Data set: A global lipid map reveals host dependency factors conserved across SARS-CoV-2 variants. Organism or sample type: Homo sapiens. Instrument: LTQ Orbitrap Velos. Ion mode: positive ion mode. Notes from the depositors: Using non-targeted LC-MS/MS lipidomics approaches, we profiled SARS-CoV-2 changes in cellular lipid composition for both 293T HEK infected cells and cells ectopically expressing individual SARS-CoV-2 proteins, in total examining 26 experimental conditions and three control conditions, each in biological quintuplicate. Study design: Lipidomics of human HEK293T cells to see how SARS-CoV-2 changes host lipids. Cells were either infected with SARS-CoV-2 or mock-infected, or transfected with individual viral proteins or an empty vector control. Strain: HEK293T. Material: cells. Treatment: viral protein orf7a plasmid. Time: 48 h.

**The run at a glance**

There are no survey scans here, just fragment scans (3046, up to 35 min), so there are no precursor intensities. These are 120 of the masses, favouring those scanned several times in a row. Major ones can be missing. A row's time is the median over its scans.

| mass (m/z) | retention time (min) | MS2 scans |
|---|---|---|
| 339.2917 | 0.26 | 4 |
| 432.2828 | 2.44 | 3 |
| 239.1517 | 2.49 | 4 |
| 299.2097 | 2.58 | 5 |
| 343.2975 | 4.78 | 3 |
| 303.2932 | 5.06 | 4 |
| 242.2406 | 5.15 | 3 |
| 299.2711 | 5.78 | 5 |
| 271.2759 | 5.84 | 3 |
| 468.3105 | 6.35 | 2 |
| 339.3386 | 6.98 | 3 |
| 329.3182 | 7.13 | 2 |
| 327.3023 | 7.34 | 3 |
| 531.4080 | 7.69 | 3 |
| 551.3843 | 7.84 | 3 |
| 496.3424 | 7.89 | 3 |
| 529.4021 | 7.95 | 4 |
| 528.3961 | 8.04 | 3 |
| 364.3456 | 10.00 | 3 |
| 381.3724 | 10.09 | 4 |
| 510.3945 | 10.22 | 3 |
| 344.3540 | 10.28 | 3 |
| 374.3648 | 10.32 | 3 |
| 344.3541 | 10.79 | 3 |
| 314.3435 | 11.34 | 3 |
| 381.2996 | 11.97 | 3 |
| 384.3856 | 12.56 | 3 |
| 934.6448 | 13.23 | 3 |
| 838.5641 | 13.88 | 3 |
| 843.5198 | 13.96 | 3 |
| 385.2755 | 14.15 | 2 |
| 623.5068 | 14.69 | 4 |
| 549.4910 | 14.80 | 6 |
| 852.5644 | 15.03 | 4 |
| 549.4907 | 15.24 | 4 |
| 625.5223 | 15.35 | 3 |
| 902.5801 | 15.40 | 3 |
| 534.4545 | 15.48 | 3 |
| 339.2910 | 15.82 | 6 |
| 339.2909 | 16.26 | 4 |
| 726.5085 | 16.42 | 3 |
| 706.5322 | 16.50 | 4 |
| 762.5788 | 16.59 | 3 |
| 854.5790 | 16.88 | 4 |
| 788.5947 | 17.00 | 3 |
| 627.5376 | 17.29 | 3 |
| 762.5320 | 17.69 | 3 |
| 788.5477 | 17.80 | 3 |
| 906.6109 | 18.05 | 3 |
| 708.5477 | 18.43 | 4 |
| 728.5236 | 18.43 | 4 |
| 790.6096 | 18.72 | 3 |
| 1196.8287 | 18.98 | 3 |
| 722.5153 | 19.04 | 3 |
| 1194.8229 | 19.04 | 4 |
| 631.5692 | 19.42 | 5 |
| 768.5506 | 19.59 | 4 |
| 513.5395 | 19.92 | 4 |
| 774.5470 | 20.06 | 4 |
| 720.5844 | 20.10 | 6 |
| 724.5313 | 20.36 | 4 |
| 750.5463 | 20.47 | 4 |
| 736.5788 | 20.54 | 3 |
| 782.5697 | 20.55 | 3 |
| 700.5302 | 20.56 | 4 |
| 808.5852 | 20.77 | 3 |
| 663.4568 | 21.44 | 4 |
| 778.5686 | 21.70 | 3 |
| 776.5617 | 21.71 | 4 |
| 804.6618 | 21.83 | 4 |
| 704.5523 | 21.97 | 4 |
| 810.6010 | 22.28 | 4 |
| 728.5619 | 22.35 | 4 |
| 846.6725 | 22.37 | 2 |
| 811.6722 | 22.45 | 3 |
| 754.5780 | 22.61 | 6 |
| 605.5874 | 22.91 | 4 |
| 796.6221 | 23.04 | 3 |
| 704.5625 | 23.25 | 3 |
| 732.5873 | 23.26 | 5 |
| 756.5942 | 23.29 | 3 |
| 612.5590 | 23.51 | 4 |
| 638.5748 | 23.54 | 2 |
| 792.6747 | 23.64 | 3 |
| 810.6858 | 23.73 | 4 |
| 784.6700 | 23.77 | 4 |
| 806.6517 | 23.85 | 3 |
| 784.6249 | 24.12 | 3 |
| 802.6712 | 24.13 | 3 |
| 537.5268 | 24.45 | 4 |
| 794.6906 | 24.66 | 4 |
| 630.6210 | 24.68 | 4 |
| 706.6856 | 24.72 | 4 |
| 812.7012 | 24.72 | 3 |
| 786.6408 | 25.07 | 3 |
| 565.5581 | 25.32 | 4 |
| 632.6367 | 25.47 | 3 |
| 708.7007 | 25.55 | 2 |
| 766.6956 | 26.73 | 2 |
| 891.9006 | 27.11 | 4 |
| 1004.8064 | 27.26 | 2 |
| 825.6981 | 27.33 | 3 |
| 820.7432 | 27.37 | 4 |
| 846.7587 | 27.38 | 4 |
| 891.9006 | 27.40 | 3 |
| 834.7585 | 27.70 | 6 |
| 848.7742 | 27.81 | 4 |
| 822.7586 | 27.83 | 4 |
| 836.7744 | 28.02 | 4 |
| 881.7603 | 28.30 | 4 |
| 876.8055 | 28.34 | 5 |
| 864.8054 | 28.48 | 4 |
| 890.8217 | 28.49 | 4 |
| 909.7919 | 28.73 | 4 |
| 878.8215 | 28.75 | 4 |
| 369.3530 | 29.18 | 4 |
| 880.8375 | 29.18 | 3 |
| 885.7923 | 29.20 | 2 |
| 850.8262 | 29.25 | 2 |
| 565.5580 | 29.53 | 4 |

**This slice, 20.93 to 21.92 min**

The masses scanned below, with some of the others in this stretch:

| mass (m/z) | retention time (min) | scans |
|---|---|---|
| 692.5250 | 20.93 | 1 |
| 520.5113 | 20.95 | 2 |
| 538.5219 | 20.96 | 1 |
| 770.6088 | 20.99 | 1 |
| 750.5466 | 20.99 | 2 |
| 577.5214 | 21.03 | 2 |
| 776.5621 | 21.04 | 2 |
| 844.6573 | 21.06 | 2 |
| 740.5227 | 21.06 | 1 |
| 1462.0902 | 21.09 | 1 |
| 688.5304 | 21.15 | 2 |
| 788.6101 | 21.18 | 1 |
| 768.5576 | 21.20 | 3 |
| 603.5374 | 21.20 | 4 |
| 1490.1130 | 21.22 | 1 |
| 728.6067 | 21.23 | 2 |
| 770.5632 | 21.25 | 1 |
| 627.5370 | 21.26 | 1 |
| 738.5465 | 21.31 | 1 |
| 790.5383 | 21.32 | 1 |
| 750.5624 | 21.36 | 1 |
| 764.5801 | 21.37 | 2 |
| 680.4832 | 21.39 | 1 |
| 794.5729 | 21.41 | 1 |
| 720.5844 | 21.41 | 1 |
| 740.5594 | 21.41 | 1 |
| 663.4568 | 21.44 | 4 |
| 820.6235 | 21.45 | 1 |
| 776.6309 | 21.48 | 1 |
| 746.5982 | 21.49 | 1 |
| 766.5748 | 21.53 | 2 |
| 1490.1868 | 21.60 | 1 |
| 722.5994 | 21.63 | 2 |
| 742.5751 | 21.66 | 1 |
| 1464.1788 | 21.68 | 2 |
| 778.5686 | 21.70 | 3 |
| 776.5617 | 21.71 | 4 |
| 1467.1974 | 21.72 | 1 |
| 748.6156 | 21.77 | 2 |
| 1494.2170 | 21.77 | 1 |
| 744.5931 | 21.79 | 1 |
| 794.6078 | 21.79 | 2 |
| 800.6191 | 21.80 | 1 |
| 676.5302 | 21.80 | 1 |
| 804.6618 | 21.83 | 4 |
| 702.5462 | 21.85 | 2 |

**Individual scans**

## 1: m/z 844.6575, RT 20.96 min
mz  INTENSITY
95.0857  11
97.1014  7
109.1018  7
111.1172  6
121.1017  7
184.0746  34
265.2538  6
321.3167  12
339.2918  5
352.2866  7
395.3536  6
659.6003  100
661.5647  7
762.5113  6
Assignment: Fragments with one fitting formula: 121.1017 C9H13+, 111.1172 C8H15+, 109.1018 C8H13+, 97.1014 C7H13+, 95.0857 C7H11+. No formula scored well. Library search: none.

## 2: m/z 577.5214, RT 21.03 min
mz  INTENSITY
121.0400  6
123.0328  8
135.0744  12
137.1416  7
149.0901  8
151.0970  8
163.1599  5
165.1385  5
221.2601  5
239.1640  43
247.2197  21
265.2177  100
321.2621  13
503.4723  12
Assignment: Tentative composition C37H69O4+.

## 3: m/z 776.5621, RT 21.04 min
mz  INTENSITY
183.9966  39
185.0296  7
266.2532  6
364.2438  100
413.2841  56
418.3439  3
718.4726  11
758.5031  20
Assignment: The ion is C45H79NO7P+. A better scan would help confirm this.

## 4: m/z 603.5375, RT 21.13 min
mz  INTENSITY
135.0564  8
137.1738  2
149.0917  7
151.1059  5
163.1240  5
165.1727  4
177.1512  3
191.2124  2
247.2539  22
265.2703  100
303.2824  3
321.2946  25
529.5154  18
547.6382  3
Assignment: The ion is C39H71O4+. A better scan would help confirm this. Some main peaks are unassigned, so the spectrum may be mixed.

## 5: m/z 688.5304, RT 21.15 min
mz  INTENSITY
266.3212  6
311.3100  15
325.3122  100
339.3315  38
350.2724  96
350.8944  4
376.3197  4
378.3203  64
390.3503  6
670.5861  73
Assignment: Likely formula C38H74NO7P ([M+H]+, ion C38H75NO7P+). A better scan would help confirm this. Confidence 0.93.

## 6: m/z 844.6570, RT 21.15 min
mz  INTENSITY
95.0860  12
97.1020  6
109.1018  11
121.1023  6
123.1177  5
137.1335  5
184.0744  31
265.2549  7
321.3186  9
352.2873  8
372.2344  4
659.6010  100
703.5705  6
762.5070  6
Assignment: Fragments with one fitting formula: 121.1023 C9H13+, 109.1018 C8H13+, 97.1020 C7H13+, 95.0860 C7H11+. No formula scored well. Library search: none.

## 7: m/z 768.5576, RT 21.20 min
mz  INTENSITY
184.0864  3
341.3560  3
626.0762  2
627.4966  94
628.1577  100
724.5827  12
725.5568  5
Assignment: Tentative composition C43H79NO8P+. Some main peaks are unassigned, so the spectrum may be mixed.

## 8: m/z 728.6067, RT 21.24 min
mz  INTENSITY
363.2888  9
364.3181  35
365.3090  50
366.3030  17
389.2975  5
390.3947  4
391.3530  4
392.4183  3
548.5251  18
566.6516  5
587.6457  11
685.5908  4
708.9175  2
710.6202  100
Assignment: The ion is C42H82NO8+. A better scan would help confirm this.

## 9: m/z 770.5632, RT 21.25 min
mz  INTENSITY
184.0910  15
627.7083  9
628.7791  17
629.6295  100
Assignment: Tentative composition C43H79NO8P+. The selected precursor is its M+2 isotope peak.

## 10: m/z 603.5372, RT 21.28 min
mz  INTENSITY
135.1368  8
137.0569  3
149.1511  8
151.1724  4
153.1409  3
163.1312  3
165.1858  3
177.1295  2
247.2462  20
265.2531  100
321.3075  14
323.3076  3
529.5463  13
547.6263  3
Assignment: Tentative composition C39H71O4+. Confidence 0.79.

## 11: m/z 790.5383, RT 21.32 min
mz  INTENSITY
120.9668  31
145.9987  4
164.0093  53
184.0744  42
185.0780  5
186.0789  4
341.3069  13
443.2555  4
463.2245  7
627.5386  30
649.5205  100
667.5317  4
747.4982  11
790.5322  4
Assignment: Mass differences fit C2H8NO4P to 649.5205. Tentative composition C43H78NNaO8P+. Confidence 0.79. Class: Glycerophospholipids. A better scan would help confirm this.

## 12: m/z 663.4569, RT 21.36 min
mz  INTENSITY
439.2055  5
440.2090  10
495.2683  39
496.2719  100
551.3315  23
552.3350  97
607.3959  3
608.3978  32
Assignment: Fragments: 551.3315 C34H48O4P+, 495.2683 C30H40O4P+, 439.2055 C26H32O4P+. [M+H]+ of C42H63O4P, probably Tris(2,4-di-tert-butylphenyl)phosphate, CC(C)(C)c1ccc(OP(=O)(Oc2ccc(C(C)(C)C)cc2C(C)(C)C)Oc2ccc(C(C)(C)C)cc2C(C)(C)C)c(C(C)(C)C)c1.

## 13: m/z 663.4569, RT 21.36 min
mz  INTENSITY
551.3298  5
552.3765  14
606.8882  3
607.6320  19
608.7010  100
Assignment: The ion is C42H64O4P+. A better scan would help confirm this. Some main peaks are unassigned, so the spectrum may be mixed.

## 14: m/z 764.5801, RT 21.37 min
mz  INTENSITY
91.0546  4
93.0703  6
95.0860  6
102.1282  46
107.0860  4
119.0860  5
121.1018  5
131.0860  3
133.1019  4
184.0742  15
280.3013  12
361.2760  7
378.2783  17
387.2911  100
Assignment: Fragments with one fitting formula: 119.0860 C9H11+, 102.1282 C6H16N+, 95.0860 C7H11+, 93.0703 C7H9+. No formula scored well. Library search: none.

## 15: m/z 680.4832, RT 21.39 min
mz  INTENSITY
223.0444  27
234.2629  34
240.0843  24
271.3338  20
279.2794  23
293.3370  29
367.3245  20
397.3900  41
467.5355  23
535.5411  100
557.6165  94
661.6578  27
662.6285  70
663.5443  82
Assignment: The ion is C42H67NO4P+. This ion alone may not settle the call. Some main peaks are unassigned, so the spectrum may be mixed.

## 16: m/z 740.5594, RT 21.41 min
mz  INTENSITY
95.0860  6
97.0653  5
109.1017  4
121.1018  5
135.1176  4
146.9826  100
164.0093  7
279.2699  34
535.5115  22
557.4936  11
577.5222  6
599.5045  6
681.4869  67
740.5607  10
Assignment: Mass differences fit C3H9N to 681.4869. Likely formula C40H80NO7P ([M+Na]+, ion C40H80NNaO7P+). Confidence 0.88. Class: Glycerophospholipids.

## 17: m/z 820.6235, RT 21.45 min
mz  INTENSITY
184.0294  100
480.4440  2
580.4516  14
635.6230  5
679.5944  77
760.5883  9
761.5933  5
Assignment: Likely formula C48H86NO7P ([M+H]+, ion C48H87NO7P+). Confidence 0.80. Class: Glycerophospholipids. A better scan would help confirm this.

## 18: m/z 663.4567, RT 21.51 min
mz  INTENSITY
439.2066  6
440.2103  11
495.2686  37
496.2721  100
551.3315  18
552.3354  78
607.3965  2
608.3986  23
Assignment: Fragments: 551.3315 C34H48O4P+, 495.2686 C30H40O4P+, 439.2066 C26H32O4P+. [M+H]+ of C42H63O4P, probably Tris(2,4-di-tert-butylphenyl)phosphate, CC(C)(C)c1ccc(OP(=O)(Oc2ccc(C(C)(C)C)cc2C(C)(C)C)Oc2ccc(C(C)(C)C)cc2C(C)(C)C)c(C(C)(C)C)c1.

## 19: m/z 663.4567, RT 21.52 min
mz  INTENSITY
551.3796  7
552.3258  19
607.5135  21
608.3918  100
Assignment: The ion is C42H64O4P+. A better scan would help confirm this. Some main peaks are unassigned, so the spectrum may be mixed.

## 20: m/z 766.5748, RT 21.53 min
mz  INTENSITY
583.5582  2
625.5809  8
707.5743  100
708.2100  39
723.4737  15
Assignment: Tentative composition C44H81NO7P+. A better scan would help confirm this.

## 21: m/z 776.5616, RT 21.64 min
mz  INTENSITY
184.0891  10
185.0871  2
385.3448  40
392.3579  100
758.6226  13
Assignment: The ion is C45H79NO7P+. Confidence 0.97. Class: Glycerophospholipids. A better scan would help confirm this.

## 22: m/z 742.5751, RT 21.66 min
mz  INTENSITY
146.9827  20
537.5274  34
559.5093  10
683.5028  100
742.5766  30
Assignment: Mass differences fit C3H9N to 683.5028. Likely formula C40H82NO7P ([M+Na]+, ion C40H82NNaO7P+). Confidence 0.95. Class: Glycerophospholipids.

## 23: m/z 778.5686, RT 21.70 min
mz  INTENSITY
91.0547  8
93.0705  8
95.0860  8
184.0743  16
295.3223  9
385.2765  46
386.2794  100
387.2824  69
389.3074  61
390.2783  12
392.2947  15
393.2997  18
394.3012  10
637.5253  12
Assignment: Fragments with one fitting formula: 95.0860 C7H11+, 93.0705 C7H9+, 91.0547 C7H7+. No formula scored well. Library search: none.

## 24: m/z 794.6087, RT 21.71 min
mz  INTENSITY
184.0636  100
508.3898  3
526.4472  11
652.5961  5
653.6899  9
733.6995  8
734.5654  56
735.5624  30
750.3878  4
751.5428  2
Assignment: Tentative composition C46H85NO7P+. A better scan would help confirm this.

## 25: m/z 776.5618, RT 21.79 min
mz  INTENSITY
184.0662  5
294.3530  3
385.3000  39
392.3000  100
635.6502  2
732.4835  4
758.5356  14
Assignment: Tentative composition C45H79NO7P+. A better scan would help confirm this.

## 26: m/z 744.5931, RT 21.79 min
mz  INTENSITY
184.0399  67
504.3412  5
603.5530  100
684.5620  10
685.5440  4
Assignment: Tentative composition C42H83NO7P+. Confidence 0.81. Class: Glycerophospholipids. A better scan would help confirm this.

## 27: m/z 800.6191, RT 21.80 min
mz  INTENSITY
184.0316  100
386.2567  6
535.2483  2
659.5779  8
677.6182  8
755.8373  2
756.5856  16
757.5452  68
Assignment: A weak lead: PE 40:2, C45H86NO8P, [M+H]+. Confidence 0.66.

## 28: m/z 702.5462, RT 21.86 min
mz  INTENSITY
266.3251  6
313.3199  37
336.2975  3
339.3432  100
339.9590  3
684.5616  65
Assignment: The ion is C39H77NO7P+. A better scan would help confirm this. Some main peaks are unassigned, so the spectrum may be mixed.

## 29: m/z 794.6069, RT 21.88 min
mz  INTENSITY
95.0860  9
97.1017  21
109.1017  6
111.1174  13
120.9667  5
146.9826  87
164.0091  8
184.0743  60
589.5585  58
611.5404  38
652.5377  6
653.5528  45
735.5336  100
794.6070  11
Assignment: Mass differences fit C3H9N to 735.5336. Fragments: 735.5336 C41H77NaO7P+, 611.5404 C39H72NaO3+, 146.9826 C2H5NaO4P+, 97.1017 C7H13+. A weak lead: PC O-36:2, C44H86NO7P, [M+Na]+. Confidence 0.64.

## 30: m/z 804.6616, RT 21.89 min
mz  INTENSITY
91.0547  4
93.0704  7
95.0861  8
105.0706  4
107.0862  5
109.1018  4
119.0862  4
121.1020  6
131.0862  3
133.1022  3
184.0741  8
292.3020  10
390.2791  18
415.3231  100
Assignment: Fragments with one fitting formula: 121.1020 C9H13+, 95.0861 C7H11+, 93.0704 C7H9+. No formula scored well. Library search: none.

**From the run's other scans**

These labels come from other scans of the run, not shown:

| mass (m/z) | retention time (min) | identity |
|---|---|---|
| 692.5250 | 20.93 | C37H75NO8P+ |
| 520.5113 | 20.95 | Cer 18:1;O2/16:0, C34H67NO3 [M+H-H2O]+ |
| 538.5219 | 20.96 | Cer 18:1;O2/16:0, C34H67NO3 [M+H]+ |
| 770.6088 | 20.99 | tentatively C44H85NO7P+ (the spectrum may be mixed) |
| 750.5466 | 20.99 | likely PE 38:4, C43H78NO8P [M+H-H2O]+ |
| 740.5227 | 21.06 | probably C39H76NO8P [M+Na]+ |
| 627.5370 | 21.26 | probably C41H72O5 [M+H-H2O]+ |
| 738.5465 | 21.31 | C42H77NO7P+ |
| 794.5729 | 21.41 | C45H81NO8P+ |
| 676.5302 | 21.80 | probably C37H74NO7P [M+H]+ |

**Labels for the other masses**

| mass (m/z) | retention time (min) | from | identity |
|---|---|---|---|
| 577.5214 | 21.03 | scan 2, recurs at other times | tentatively C37H69O4+ (perhaps background, or a peak's tail) |
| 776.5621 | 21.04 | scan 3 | probably C45H79NO7P+ |
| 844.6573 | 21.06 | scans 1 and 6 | unassigned |
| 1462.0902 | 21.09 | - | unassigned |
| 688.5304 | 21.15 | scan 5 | probably C38H74NO7P [M+H]+ |
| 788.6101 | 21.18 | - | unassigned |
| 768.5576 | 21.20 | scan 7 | tentatively C43H79NO8P+ (the spectrum may be mixed) |
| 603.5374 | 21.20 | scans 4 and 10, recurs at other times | probably C39H71O4+ (the spectrum may be mixed) (perhaps background, or a peak's tail) |
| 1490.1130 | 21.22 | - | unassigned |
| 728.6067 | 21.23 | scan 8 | probably C42H82NO8+ |
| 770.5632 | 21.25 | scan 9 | perhaps an isotope peak of C43H79NO8P+ |
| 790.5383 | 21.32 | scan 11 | tentatively C43H78NNaO8P+ |
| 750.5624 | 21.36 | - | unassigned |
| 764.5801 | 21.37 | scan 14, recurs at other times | unassigned (perhaps background, or a peak's tail) |
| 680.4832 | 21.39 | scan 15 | probably C42H67NO4P+ (the spectrum may be mixed) |
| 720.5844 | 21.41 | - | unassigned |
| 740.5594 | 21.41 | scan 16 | probably C40H80NO7P [M+Na]+ |
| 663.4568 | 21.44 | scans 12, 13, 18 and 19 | likely Tris(2,4-di-tert-butylphenyl)phosphate, C42H63O4P [M+H]+, usually a lab contaminant |
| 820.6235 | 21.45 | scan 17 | probably C48H86NO7P [M+H]+ |
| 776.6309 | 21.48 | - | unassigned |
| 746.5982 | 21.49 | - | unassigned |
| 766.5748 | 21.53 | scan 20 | tentatively C44H81NO7P+ |
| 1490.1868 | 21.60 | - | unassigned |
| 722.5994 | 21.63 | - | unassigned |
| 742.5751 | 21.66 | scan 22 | probably C40H82NO7P [M+Na]+ |
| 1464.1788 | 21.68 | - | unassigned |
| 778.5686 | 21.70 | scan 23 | unassigned |
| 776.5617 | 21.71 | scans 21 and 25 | probably C45H79NO7P+ |
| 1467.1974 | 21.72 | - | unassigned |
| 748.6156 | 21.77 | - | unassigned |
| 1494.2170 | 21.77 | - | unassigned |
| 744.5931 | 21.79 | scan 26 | tentatively C42H83NO7P+ |
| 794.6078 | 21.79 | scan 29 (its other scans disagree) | tentatively PC O-36:2, C44H86NO7P [M+Na]+ |
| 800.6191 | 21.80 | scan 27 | tentatively PE 40:2, C45H86NO8P [M+H]+ |
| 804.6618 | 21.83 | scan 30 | unassigned |
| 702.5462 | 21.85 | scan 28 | probably C39H77NO7P+ (the spectrum may be mixed) |